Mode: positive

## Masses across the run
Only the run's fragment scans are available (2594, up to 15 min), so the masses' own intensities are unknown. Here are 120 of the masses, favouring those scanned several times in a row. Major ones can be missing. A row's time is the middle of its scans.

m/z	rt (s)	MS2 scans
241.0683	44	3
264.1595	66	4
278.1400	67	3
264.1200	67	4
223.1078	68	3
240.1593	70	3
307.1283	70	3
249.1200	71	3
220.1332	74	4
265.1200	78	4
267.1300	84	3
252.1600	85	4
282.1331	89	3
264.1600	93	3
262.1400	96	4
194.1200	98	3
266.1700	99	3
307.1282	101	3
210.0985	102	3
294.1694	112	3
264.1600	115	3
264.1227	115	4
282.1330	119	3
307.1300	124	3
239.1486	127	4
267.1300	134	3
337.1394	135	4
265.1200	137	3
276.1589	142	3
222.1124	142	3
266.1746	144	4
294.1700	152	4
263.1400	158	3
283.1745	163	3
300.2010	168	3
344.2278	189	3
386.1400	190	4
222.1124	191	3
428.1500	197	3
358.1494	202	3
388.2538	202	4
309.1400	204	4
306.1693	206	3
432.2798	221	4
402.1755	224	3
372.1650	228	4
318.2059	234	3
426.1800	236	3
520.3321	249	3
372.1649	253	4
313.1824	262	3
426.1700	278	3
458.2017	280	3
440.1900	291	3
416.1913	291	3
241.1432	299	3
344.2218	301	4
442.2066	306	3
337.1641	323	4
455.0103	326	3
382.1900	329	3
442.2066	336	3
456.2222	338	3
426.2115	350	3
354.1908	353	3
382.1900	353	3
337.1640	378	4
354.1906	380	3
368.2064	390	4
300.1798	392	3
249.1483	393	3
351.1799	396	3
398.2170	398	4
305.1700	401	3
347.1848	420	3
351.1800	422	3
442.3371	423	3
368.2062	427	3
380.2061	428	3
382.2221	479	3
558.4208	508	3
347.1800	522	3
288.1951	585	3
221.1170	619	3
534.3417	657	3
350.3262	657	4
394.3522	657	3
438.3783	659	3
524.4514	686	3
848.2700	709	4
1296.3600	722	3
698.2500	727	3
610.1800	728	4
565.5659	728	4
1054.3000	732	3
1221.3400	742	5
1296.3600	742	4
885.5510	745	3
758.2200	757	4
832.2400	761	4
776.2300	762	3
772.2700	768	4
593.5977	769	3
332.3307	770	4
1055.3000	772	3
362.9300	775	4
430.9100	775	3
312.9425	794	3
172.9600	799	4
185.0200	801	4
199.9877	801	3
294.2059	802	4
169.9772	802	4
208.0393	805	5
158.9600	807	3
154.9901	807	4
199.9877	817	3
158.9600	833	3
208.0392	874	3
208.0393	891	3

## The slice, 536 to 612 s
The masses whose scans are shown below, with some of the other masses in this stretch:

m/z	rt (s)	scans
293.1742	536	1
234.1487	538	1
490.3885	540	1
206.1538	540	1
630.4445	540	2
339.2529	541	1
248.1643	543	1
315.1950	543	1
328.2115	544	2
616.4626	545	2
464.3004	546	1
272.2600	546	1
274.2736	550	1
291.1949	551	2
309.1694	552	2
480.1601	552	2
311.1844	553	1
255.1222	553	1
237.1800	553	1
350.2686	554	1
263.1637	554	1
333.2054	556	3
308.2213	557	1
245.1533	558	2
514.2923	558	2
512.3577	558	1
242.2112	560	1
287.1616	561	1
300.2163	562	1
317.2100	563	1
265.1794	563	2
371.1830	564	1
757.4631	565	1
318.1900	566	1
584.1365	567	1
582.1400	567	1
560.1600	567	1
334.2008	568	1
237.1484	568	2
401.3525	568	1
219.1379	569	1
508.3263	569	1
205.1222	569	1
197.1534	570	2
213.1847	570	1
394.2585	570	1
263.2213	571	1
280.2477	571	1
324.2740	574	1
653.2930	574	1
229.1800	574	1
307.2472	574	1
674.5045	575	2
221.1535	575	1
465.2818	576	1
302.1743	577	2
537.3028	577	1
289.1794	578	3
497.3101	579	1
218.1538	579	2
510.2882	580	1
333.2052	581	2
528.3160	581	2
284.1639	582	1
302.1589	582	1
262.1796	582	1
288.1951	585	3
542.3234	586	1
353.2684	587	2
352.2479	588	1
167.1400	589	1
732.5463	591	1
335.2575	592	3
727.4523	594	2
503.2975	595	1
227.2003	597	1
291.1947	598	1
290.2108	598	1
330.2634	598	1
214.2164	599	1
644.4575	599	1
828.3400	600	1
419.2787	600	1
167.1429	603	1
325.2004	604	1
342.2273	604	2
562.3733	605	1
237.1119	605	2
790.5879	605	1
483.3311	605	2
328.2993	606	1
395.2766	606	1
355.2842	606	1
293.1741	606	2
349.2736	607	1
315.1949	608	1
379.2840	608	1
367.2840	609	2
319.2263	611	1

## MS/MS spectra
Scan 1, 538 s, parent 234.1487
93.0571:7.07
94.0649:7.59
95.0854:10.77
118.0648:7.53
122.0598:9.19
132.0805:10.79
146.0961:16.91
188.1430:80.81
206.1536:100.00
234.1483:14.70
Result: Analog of fusaric acid (CCCCc1ccc(C(=O)O)nc1); mass difference +54.0470, +C4H6. (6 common, 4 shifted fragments) So [M+H]+ of C14H19NO2. The formula is firmer than the structure.
Fragment ions:
- 94.0649 C6H8N+
- 118.0648 C8H8N+
- 132.0805 C9H10N+
- 146.0961 C10H12N+ (loss of C4H8O2)
- 188.1430 C13H18N+ (loss of CH2O2)
- 206.1536 C13H20NO+ (loss of CO)
- 234.1483 precursor

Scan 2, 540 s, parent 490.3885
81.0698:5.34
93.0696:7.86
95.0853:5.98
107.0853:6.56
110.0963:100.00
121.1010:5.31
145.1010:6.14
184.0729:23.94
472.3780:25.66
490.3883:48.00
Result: Ion formula C30H52NO4+; adduct and structure open. Confidence 0.99.
Fragment ions:
- 81.0698 C6H9+
- 93.0696 C7H9+
- 95.0853 C7H11+
- 107.0853 C8H11+
- 110.0963 C7H12N+
- 121.1010 C9H13+
- 145.1010 C11H13+
- 472.3780 C30H50NO3+ (loss of H2O)
- 490.3883 precursor

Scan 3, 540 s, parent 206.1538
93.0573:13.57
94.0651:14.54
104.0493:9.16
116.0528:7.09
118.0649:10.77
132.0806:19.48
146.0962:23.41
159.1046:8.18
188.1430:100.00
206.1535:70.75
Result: Ion formula C13H20NO+; adduct and structure open. Confidence 1.00.
Fragment ions:
- 93.0573 C6H7N+•
- 94.0651 C6H8N+
- 104.0493 C7H6N+
- 118.0649 C8H8N+ (loss of C5H12O)
- 132.0806 C9H10N+ (loss of C4H10O)
- 146.0962 C10H12N+ (loss of C3H8O)
- 188.1430 C13H18N+ (loss of H2O)
- 206.1535 precursor

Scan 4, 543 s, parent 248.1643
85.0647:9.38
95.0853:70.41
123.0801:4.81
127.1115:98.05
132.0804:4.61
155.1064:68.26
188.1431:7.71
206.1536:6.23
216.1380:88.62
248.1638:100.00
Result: Ion C15H22NO2+, likely [M+H]+ of C15H21NO2; structure open. Confidence 0.88.
Fragment ions:
- 85.0647 C5H9O+
- 95.0853 C7H11+
- 123.0801 C8H11O+
- 127.1115 C8H15O+
- 132.0804 C9H10N+
- 155.1064 C9H15O2+ (loss of C6H7N)
- 188.1431 C13H18N+ (loss of C2H4O2)
- 206.1536 C13H20NO+ (loss of C2H2O)
- 216.1380 C14H18NO+ (loss of CH4O)
- 248.1638 precursor

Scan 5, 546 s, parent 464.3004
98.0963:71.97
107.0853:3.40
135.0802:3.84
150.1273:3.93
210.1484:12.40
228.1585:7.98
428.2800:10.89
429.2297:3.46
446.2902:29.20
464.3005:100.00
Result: Ion formula C26H42NO6+; adduct and structure open. Confidence 0.97.
Fragment ions:
- 98.0963 C6H12N+
- 107.0853 C8H11+
- 135.0802 C9H11O+
- 150.1273 C10H16N+
- 210.1484 C12H20NO2+
- 228.1585 C12H22NO3+
- 428.2800 C26H38NO4+ (loss of 2 H2O)
- 446.2902 C26H40NO5+ (loss of H2O)
- 464.3005 precursor

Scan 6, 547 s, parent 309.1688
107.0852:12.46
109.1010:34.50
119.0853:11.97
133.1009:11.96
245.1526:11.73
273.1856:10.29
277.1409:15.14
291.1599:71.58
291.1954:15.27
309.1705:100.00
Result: Best ion formula, uncertain: C17H25O5+. Confidence 0.87.
Fragment ions:
- 107.0852 C8H11+
- 109.1010 C8H13+
- 119.0853 C9H11+
- 133.1009 C10H13+
- 245.1526 C16H21O2+ (loss of CH2O2 + H2O)
- 309.1705 precursor

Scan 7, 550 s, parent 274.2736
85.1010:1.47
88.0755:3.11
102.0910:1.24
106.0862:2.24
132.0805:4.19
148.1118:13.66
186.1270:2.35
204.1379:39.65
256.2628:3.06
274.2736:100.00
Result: Best ion formula, uncertain: C16H36NO2+.

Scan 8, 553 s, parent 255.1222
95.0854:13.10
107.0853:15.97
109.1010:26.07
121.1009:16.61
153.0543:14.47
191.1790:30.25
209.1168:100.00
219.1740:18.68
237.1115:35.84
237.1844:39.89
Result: Ion formula C13H19O5+; adduct and structure open. Confidence 1.00.
Fragment ions:
- 95.0854 C7H11+
- 107.0853 C8H11+
- 109.1010 C8H13+
- 121.1009 C9H13+
- 153.0543 C8H9O3+
- 209.1168 C12H17O3+ (loss of CH2O2)
- 237.1115 C13H17O4+ (loss of H2O)

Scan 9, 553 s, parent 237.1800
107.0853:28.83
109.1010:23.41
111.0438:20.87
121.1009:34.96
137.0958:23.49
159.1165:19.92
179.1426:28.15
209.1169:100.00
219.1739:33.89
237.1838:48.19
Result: Unknown.

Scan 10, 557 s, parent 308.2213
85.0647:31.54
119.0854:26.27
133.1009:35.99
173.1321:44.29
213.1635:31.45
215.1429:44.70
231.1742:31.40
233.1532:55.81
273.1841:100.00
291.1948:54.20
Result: Ion C18H30NO3+, likely [M+NH4]+ of C18H26O3; structure open. Confidence 0.98.
Fragment ions:
- 85.0647 C5H9O+
- 119.0854 C9H11+
- 133.1009 C10H13+
- 173.1321 C13H17+
- 213.1635 C16H21+
- 215.1429 C15H19O+
- 231.1742 C16H23O+ (loss of C2H7NO2)
- 233.1532 C15H21O2+ (loss of C3H9NO)
- 273.1841 C18H25O2+ (loss of H2O + NH3)
- 291.1948 C18H27O3+ (loss of NH3)

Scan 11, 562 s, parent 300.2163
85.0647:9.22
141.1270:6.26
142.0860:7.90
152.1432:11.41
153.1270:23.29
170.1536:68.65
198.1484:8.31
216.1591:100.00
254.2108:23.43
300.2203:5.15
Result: Ion C16H30NO4+, likely [M+H]+ of C16H29NO4; structure open. Confidence 0.97. Class: Carboxylic acids and derivatives.
Fragment ions:
- 85.0647 C5H9O+
- 141.1270 C9H17O+
- 142.0860 C7H12NO2+
- 152.1432 C10H18N+
- 153.1270 C10H17O+
- 170.1536 C10H20NO+
- 198.1484 C11H20NO2+
- 216.1591 C11H22NO3+ (loss of C5H8O)
- 254.2108 C15H28NO2+ (loss of CH2O2)

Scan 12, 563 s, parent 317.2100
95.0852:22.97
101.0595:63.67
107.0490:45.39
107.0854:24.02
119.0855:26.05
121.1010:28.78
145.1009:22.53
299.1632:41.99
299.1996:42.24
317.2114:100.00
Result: Ion formula C20H29O3+; adduct and structure open. Confidence 1.00.
Fragment ions:
- 95.0852 C7H11+
- 101.0595 C5H9O2+
- 107.0490 C7H7O+
- 107.0854 C8H11+
- 119.0855 C9H11+
- 121.1010 C9H13+
- 145.1009 C11H13+
- 299.1996 C20H27O2+ (loss of H2O)
- 317.2114 precursor

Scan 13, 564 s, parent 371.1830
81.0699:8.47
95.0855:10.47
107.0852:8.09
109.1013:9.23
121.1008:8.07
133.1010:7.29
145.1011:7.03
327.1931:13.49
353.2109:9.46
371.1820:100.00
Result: Ion formula C20H28NaO5+; adduct and structure open. This ion alone may not settle the call. Confidence 0.91.
Fragment ions:
- 81.0699 C6H9+
- 95.0855 C7H11+
- 107.0852 C8H11+
- 109.1013 C8H13+
- 121.1008 C9H13+
- 133.1010 C10H13+
- 145.1011 C11H13+
- 327.1931 C19H28NaO3+ (loss of CO2)
- 371.1820 precursor

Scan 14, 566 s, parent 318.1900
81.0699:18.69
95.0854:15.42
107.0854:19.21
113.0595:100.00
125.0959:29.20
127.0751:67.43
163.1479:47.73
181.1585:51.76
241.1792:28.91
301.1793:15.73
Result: Ion C15H28NO6+, likely [M+NH4]+ of C15H24O6; structure open. Confidence 0.90.
Fragment ions:
- 81.0699 C6H9+
- 95.0854 C7H11+
- 107.0854 C8H11+
- 113.0595 C6H9O2+
- 125.0959 C8H13O+
- 127.0751 C7H11O2+
- 163.1479 C12H19+
- 181.1585 C12H21O+
- 241.1792 C14H25O3+ (loss of CH3NO3)

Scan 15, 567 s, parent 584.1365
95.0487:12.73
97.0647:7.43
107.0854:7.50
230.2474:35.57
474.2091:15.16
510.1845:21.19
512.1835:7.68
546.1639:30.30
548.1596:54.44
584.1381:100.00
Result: Precursor loses HCl to 548.1596. Small ions: 107.0854 C8H11+, 97.0647 C6H9O+, 95.0487 C6H7O+.

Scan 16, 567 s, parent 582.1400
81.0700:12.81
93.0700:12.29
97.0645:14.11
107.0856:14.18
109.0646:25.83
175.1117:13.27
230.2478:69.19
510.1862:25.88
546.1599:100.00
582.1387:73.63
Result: Small ions: 109.0646 C7H9O+, 107.0856 C8H11+, 97.0645 C6H9O+, 93.0700 C7H9+, 81.0700 C6H9+.

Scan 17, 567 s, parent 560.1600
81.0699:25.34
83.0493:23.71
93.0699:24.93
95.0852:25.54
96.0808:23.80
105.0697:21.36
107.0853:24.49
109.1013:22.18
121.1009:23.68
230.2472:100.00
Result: Small ions: 121.1009 C9H13+, 109.1013 C8H13+, 107.0853 C8H11+, 105.0697 C8H9+, 96.0808 C6H10N+, 95.0852 C7H11+, 93.0699 C7H9+, 83.0493 C5H7O+, 81.0699 C6H9+. Tentative formulas, best first: C18H35KNO16+, score 0.17.

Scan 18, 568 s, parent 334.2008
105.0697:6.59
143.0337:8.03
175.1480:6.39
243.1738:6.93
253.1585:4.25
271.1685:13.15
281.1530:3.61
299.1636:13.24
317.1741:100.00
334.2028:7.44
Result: Ion C19H28NO4+, likely [M+NH4]+ of C19H24O4; structure open. Confidence 0.99.
Fragment ions:
- 105.0697 C8H9+
- 143.0337 C6H7O4+
- 175.1480 C13H19+
- 243.1738 C17H23O+ (loss of C2H5NO3)
- 253.1585 C18H21O+
- 271.1685 C18H23O2+ (loss of CH5NO2)
- 299.1636 C19H23O3+ (loss of H2O + NH3)
- 317.1741 C19H25O4+ (loss of NH3)
- 334.2028 precursor

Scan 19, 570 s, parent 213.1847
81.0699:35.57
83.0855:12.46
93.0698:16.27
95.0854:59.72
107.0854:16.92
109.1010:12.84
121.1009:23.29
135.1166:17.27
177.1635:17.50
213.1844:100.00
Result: Ion C13H25O2+, likely [M+H]+ of C13H24O2; structure open. Confidence 0.91.
Fragment ions:
- 81.0699 C6H9+
- 83.0855 C6H11+
- 93.0698 C7H9+
- 95.0854 C7H11+
- 107.0854 C8H11+
- 109.1010 C8H13+
- 135.1166 C10H15+
- 177.1635 C13H21+ (loss of 2 H2O)
- 213.1844 precursor

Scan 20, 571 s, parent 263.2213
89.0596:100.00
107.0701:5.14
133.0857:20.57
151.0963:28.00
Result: Likely 2-[2-(2-octoxyethoxy)ethoxy]ethanol, CCCCCCCCOCCOCCOCCO (C14H30O4, [M+H]+). Confidence 0.76. Class: Organooxygen compounds.
Fragment ions:
- 107.0701 C4H11O3+ (*OCCOCCO)
- 151.0963 C6H15O4+ (*OCCOCCOCCO)
Candidates for C14H30O4 [M+H]+, with the chance of each:
- 2-[2-(2-octoxyethoxy)ethoxy]ethanol, CCCCCCCCOCCOCCOCCO (0.76)
- 2-[2-[2-(2-ethylhexoxy)ethoxy]ethoxy]ethanol, CCCCC(CC)COCCOCCOCCO (0.03)
- other (0.21)

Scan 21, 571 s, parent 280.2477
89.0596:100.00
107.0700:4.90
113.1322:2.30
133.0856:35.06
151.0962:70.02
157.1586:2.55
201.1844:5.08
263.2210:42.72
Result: Elutes with scan 20, and together they fit one molecule, C14H30O4, as [M+H]+ there and [M+NH4]+ here. The ion is then C14H34NO4+.
Fragment ions:
- 107.0700 C4H11O3+
- 151.0962 C6H15O4+
- 201.1844 C12H25O2+
- 263.2210 C14H31O4+ (loss of NH3)
Candidates for C14H30O4 [M+NH4]+, with the chance of each:
- 2-[2-(2-octoxyethoxy)ethoxy]ethanol, CCCCCCCCOCCOCCOCCO (0.43)
- other (0.57)

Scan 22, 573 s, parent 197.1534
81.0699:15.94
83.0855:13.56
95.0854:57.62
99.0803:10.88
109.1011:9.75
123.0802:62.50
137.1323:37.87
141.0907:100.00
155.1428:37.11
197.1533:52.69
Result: Ion formula C12H21O2+; adduct and structure open. Confidence 1.00.
Fragment ions:
- 81.0699 C6H9+
- 83.0855 C6H11+
- 95.0854 C7H11+
- 99.0803 C6H11O+ (loss of C6H10O)
- 109.1011 C8H13+ (loss of C4H8O2)
- 123.0802 C8H11O+ (loss of C4H10O)
- 137.1323 C10H17+ (loss of C2H4O2)
- 141.0907 C8H13O2+ (loss of C4H8)
- 155.1428 C10H19O+ (loss of C2H2O)
- 197.1533 precursor

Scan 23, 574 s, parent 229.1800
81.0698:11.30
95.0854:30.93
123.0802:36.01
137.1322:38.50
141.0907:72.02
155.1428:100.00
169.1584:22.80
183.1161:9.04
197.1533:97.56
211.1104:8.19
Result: Ion C13H25O3+, likely [M+H]+ of C13H24O3; structure open. Confidence 0.98.
Fragment ions:
- 81.0698 C6H9+
- 95.0854 C7H11+
- 123.0802 C8H11O+
- 137.1322 C10H17+ (loss of C3H8O3)
- 141.0907 C8H13O2+ (loss of C5H12O)
- 155.1428 C10H19O+ (loss of C3H6O2)
- 169.1584 C11H21O+ (loss of C2H4O2)
- 197.1533 C12H21O2+ (loss of CH4O)

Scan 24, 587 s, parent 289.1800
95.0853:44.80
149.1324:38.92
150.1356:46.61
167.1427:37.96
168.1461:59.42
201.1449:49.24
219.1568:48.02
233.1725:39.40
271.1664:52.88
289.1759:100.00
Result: Small ions: 167.1427 C11H19O+, 149.1324 C11H17+, 95.0853 C7H11+.

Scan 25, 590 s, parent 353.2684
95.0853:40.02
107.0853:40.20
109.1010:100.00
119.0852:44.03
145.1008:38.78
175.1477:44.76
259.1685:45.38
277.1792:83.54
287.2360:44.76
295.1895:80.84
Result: Ion C21H37O4+, likely [M+H]+ of C21H36O4; structure open. This scan alone may not settle the call. Confidence 0.91.
Fragment ions:
- 95.0853 C7H11+
- 107.0853 C8H11+
- 109.1010 C8H13+
- 119.0852 C9H11+
- 145.1008 C11H13+
- 175.1477 C13H19+
- 287.2360 C20H31O+
- 295.1895 C17H27O4+ (loss of C4H10)

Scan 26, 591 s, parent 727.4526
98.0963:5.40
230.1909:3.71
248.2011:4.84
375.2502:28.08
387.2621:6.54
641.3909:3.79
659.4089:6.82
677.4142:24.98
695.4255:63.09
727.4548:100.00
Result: Precursor loses CH4O to 695.4255. Small ions: 98.0963 C6H12N+.

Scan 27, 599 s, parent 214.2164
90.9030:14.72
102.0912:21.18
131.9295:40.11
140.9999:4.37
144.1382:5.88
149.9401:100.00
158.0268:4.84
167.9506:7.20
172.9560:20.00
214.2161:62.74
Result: Reads as inorganic or metal-containing ion. Confidence 0.80.

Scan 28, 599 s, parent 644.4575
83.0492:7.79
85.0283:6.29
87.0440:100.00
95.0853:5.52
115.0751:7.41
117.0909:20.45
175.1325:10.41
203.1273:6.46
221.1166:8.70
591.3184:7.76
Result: Ion C31H66NO12+, likely [M+NH4]+ of C31H62O12; structure open. Confidence 0.83.
Fragment ions:
- 83.0492 C5H7O+
- 85.0283 C4H5O2+
- 87.0440 C4H7O2+
- 95.0853 C7H11+
- 115.0751 C6H11O2+
- 117.0909 C6H13O2+
- 175.1325 C9H19O3+
- 203.1273 C10H19O4+
- 221.1166 C13H17O3+

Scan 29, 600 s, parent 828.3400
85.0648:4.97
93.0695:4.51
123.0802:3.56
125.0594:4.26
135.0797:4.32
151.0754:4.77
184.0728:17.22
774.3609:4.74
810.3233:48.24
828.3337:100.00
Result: Small ions: 151.0754 C9H11O2+, 125.0594 C7H9O2+, 123.0802 C8H11O+, 93.0695 C7H9+, 85.0648 C5H9O+.

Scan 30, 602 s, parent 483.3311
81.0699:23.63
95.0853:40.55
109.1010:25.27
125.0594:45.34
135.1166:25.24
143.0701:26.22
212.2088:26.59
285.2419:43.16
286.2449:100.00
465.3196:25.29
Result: Ion formula C27H47O7+; adduct and structure open. Confidence 0.99.
Fragment ions:
- 81.0699 C6H9+
- 95.0853 C7H11+
- 109.1010 C8H13+
- 125.0594 C7H9O2+
- 135.1166 C10H15+
- 143.0701 C7H11O3+
- 285.2419 C17H33O3+
- 465.3196 C27H45O6+ (loss of H2O)

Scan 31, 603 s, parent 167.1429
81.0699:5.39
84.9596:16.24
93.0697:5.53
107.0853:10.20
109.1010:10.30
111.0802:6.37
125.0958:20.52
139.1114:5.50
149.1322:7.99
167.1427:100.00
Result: Ion C11H19O+, likely [M+H]+ of C11H18O; structure open. Confidence 0.72.
Fragment ions:
- 81.0699 C6H9+ (loss of C5H10O)
- 93.0697 C7H9+ (loss of C4H10O)
- 107.0853 C8H11+ (loss of C3H8O)
- 109.1010 C8H13+ (loss of C3H6O)
- 111.0802 C7H11O+ (loss of C4H8)
- 125.0958 C8H13O+ (loss of C3H6)
- 139.1114 C9H15O+ (loss of C2H4)
- 149.1322 C11H17+ (loss of H2O)
- 167.1427 precursor

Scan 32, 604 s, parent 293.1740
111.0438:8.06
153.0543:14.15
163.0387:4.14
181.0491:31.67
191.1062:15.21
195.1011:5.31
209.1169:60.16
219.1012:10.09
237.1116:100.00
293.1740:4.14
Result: Ion C17H25O4+, likely [M+H]+ of C17H24O4; structure open. Confidence 0.84.
Fragment ions:
- 111.0438 C6H7O2+
- 153.0543 C8H9O3+
- 163.0387 C9H7O3+
- 181.0491 C9H9O4+
- 191.1062 C12H15O2+
- 195.1011 C11H15O3+ (loss of C6H10O)
- 209.1169 C12H17O3+ (loss of C5H8O)
- 219.1012 C13H15O3+ (loss of C4H10O)
- 237.1116 C13H17O4+ (loss of C4H8)
- 293.1740 precursor

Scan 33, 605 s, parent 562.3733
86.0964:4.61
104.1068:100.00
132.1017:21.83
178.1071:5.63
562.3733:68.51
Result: Tentatively LDGCC 22:6, CCC=CCC=CCC=CCC=CCC=CCC=CCCC(=O)OCC(O)COC(OCC[N+](C)(C)C)C(=O)[O-] or a related isomer (C32H51NO7, [M+H]+). Confidence 0.66. Class: Glycerolipids.
Fragment ions:
- 86.0964 C5H12N+
- 104.1068 C5H14NO+
- 132.1017 C6H14NO2+
- 178.1071 C7H16NO4+
- 562.3733 precursor

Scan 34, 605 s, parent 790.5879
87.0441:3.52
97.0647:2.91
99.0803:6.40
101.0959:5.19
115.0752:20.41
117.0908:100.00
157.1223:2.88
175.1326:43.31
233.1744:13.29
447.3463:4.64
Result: Likely CC(O)COC(C)COC(C)COC(C)COC(C)COC(C)COC(C)COC(C)COC(C)COC(C)COC(C)COC(C)COC(C)CO (C39H80O14, [M+NH4]+). Confidence 0.76. Class: Organooxygen compounds.
Fragment ions:
- 99.0803 C6H11O+
- 101.0959 C6H13O+
- 115.0752 C6H11O2+
- 117.0908 C6H13O2+
- 175.1326 C9H19O3+
- 233.1744 C12H25O4+
Candidates for C39H80O14 [M+NH4]+, with the chance of each:
- CC(O)COC(C)COC(C)COC(C)COC(C)COC(C)COC(C)COC(C)COC(C)COC(C)COC(C)COC(C)COC(C)CO (0.76)
- other (0.24)

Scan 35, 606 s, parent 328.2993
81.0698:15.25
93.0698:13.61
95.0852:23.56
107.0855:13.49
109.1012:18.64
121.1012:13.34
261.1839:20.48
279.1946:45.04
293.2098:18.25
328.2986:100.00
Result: Small ions: 121.1012 C9H13+, 109.1012 C8H13+, 107.0855 C8H11+, 95.0852 C7H11+, 93.0698 C7H9+, 81.0698 C6H9+.

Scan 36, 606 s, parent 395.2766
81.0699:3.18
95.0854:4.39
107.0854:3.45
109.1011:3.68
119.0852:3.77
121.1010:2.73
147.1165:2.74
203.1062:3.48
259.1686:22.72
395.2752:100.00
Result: Small ions: 147.1165 C11H15+, 121.1010 C9H13+, 119.0852 C9H11+, 109.1011 C8H13+, 107.0854 C8H11+, 95.0854 C7H11+, 81.0699 C6H9+.

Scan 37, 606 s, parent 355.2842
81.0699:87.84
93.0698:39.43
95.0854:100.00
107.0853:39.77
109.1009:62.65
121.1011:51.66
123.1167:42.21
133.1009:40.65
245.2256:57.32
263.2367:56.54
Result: Ion C21H39O4+, likely [M+H]+ of C21H38O4; structure open. Confidence 0.93.
Fragment ions:
- 81.0699 C6H9+
- 93.0698 C7H9+
- 95.0854 C7H11+
- 107.0853 C8H11+
- 109.1009 C8H13+
- 121.1011 C9H13+
- 123.1167 C9H15+
- 133.1009 C10H13+
- 245.2256 C18H29+
- 263.2367 C18H31O+ (loss of C3H8O3)

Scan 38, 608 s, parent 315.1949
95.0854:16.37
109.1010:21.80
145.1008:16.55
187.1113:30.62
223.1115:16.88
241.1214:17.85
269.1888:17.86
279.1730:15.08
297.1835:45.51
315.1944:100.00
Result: Tentatively CC(C)c1ccc2c(c1)C(=O)CC1C(C)(C(=O)O)CCCC21C or a related isomer (C20H26O3, [M+H]+). Confidence 0.53. Class: Prenol lipids.
Fragment ions:
- 95.0854 C7H11+
- 109.1010 C8H13+
- 145.1008 C11H13+
- 187.1113 C13H15O+
- 241.1214 C16H17O2+ (loss of C4H10O)
- 269.1888 C19H25O+ (loss of CH2O2)
- 279.1730 C20H23O+ (loss of 2 H2O)
- 297.1835 C20H25O2+ (loss of H2O)
- 315.1944 precursor
Candidates for C20H26O3 [M+H]+, with the chance of each:
- CC(C)c1ccc2c(c1)C(=O)CC1C(C)(C(=O)O)CCCC21C (0.14)
- other (0.86)

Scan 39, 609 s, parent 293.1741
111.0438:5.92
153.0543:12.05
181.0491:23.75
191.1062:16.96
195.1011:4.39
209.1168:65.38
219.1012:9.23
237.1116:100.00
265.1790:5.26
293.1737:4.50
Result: Ion C17H25O4+, likely [M+H]+ of C17H24O4; structure open. Confidence 0.84.
Fragment ions:
- 111.0438 C6H7O2+
- 153.0543 C8H9O3+
- 181.0491 C9H9O4+
- 191.1062 C12H15O2+
- 195.1011 C11H15O3+ (loss of C6H10O)
- 209.1168 C12H17O3+ (loss of C5H8O)
- 219.1012 C13H15O3+ (loss of C4H10O)
- 237.1116 C13H17O4+ (loss of C4H8)
- 265.1790 C16H25O3+ (loss of CO)
- 293.1737 precursor

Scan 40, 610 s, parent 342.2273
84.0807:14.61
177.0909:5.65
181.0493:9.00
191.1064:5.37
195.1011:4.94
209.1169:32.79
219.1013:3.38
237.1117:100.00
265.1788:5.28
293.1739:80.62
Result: Ion C18H32NO5+, likely [M+NH4]+ of C18H28O5; structure open. Confidence 0.90.
Fragment ions:
- 177.0909 C11H13O2+
- 181.0493 C9H9O4+
- 195.1011 C11H15O3+
- 209.1169 C12H17O3+
- 265.1788 C16H25O3+ (loss of C2H7NO2)
- 293.1739 C17H25O4+

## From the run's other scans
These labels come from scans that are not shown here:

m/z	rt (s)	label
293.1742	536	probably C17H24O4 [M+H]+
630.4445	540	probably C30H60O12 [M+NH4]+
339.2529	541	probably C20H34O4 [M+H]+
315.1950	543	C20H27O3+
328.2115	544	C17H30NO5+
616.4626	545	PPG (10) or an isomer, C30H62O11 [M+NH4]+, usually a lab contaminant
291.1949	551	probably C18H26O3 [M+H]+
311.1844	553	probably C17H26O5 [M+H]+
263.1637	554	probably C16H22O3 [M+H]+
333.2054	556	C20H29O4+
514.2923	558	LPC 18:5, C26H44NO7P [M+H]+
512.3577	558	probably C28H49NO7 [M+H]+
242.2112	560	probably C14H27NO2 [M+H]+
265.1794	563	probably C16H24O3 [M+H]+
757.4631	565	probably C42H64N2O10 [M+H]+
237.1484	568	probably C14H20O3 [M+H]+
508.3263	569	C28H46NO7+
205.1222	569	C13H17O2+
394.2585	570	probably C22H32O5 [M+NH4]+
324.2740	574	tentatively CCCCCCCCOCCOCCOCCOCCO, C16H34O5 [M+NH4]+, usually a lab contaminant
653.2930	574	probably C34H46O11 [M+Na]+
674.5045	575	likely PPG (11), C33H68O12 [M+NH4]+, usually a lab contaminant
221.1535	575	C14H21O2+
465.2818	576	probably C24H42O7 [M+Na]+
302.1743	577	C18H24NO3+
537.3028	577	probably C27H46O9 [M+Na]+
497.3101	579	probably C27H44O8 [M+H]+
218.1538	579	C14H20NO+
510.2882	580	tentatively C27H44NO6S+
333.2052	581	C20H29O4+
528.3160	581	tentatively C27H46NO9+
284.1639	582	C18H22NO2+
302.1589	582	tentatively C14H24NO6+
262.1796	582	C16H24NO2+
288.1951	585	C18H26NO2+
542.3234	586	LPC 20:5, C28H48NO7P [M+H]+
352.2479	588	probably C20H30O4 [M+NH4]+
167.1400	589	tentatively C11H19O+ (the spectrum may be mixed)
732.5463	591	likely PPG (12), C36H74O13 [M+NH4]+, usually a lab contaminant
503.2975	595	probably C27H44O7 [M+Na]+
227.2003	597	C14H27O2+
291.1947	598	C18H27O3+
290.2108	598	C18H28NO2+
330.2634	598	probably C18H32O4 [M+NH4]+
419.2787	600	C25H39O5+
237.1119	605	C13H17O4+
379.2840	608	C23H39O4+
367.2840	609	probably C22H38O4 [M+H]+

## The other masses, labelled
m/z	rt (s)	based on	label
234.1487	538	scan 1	probably C14H19NO2 [M+H]+
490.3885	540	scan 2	C30H52NO4+
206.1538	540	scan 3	C13H20NO+
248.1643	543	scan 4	probably C15H21NO2 [M+H]+
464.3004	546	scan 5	C26H42NO6+
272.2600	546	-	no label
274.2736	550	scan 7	tentatively C16H36NO2+
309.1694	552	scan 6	tentatively C17H25O5+
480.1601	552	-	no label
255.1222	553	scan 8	C13H19O5+
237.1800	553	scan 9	no label
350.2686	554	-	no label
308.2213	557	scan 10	probably C18H26O3 [M+NH4]+
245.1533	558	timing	probably [M+H-H2O]+ of the molecule that gives 263.1637 (C16H22O3)
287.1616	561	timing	probably [M+Na]+ of the molecule that gives 265.1794 (C16H24O3)
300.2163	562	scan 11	probably C16H29NO4 [M+H]+
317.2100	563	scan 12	C20H29O3+
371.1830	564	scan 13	probably C20H28NaO5+
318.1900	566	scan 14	probably C15H24O6 [M+NH4]+
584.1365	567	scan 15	no label
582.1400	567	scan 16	no label
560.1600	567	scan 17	no label
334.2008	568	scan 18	probably C19H24O4 [M+NH4]+
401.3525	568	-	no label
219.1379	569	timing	probably [M+H-H2O]+ of the molecule that gives 237.1484 (C14H20O3)
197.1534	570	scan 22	C12H21O2+
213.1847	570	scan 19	probably C13H24O2 [M+H]+
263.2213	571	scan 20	likely 2-[2-(2-octoxyethoxy)ethoxy]ethanol, C14H30O4 [M+H]+, usually a lab contaminant
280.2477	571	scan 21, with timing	probably [M+NH4]+ of the molecule that gives 263.2213 (likely 2-[2-(2-octoxyethoxy)ethoxy]ethanol), usually a lab contaminant
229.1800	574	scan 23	probably C13H24O3 [M+H]+
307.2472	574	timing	probably [M+H]+ of the molecule that gives 324.2740 (tentatively CCCCCCCCOCCOCCOCCOCCO), usually a lab contaminant
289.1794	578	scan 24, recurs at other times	no label (perhaps background, or a peak's tail)
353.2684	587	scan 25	probably C21H36O4 [M+H]+
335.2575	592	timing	probably [M+H-H2O]+ of the molecule that gives 353.2684 (C21H36O4)
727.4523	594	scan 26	no label
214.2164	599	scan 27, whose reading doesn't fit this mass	no label
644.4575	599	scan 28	probably C31H62O12 [M+NH4]+
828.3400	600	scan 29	no label
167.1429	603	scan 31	probably C11H18O [M+H]+
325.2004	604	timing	probably [M+H]+ of the molecule that gives 342.2273 (C18H28O5)
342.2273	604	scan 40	probably C18H28O5 [M+NH4]+
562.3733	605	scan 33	tentatively LDGCC 22:6 or an isomer, C32H51NO7 [M+H]+
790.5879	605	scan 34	likely CC(O)COC(C)COC(C)COC(C)COC(C)COC(C)COC(C)COC(C)COC(C)COC(C)COC(C)COC(C)COC(C)CO, C39H80O14 [M+NH4]+, usually a lab contaminant
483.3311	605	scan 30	C27H47O7+
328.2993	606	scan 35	no label
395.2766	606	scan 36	no label
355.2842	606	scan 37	probably C21H38O4 [M+H]+
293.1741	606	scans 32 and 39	probably C17H24O4 [M+H]+
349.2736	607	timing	probably [M+H-H2O]+ of the molecule that gives 367.2840 (C22H38O4)
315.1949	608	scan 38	tentatively CC(C)c1ccc2c(c1)C(=O)CC1C(C)(C(=O)O)CCCC21C or an isomer, C20H26O3 [M+H]+
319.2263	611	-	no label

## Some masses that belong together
- At 554 s, 2 masses probably come from one molecule, C16H22O3: 263.1637 [M+H]+ and 245.1533 [M+H-H2O]+.
- At 563 s, 2 masses probably come from one molecule, C16H24O3: 265.1794 [M+H]+ and 287.1616 [M+Na]+.
- At 568 s, 2 masses probably come from one molecule, C14H20O3: 237.1484 [M+H]+ and 219.1379 [M+H-H2O]+.
- At 571 s, 2 masses probably come from one molecule, likely 2-[2-(2-octoxyethoxy)ethoxy]ethanol (C14H30O4), usually a lab contaminant: 263.2213 [M+H]+ and 280.2477 [M+NH4]+.
- At 574 s, 2 masses probably come from one molecule, tentatively CCCCCCCCOCCOCCOCCOCCO (C16H34O5), usually a lab contaminant: 324.2740 [M+NH4]+ and 307.2472 [M+H]+.
- At 587 s, 2 masses probably come from one molecule, C21H36O4: 353.2684 [M+H]+ and 335.2575 [M+H-H2O]+.
- At 604 s, 2 masses probably come from one molecule, C18H28O5: 342.2273 [M+NH4]+ and 325.2004 [M+H]+.
- At 609 s, 2 masses probably come from one molecule, C22H38O4: 367.2840 [M+H]+ and 349.2736 [M+H-H2O]+.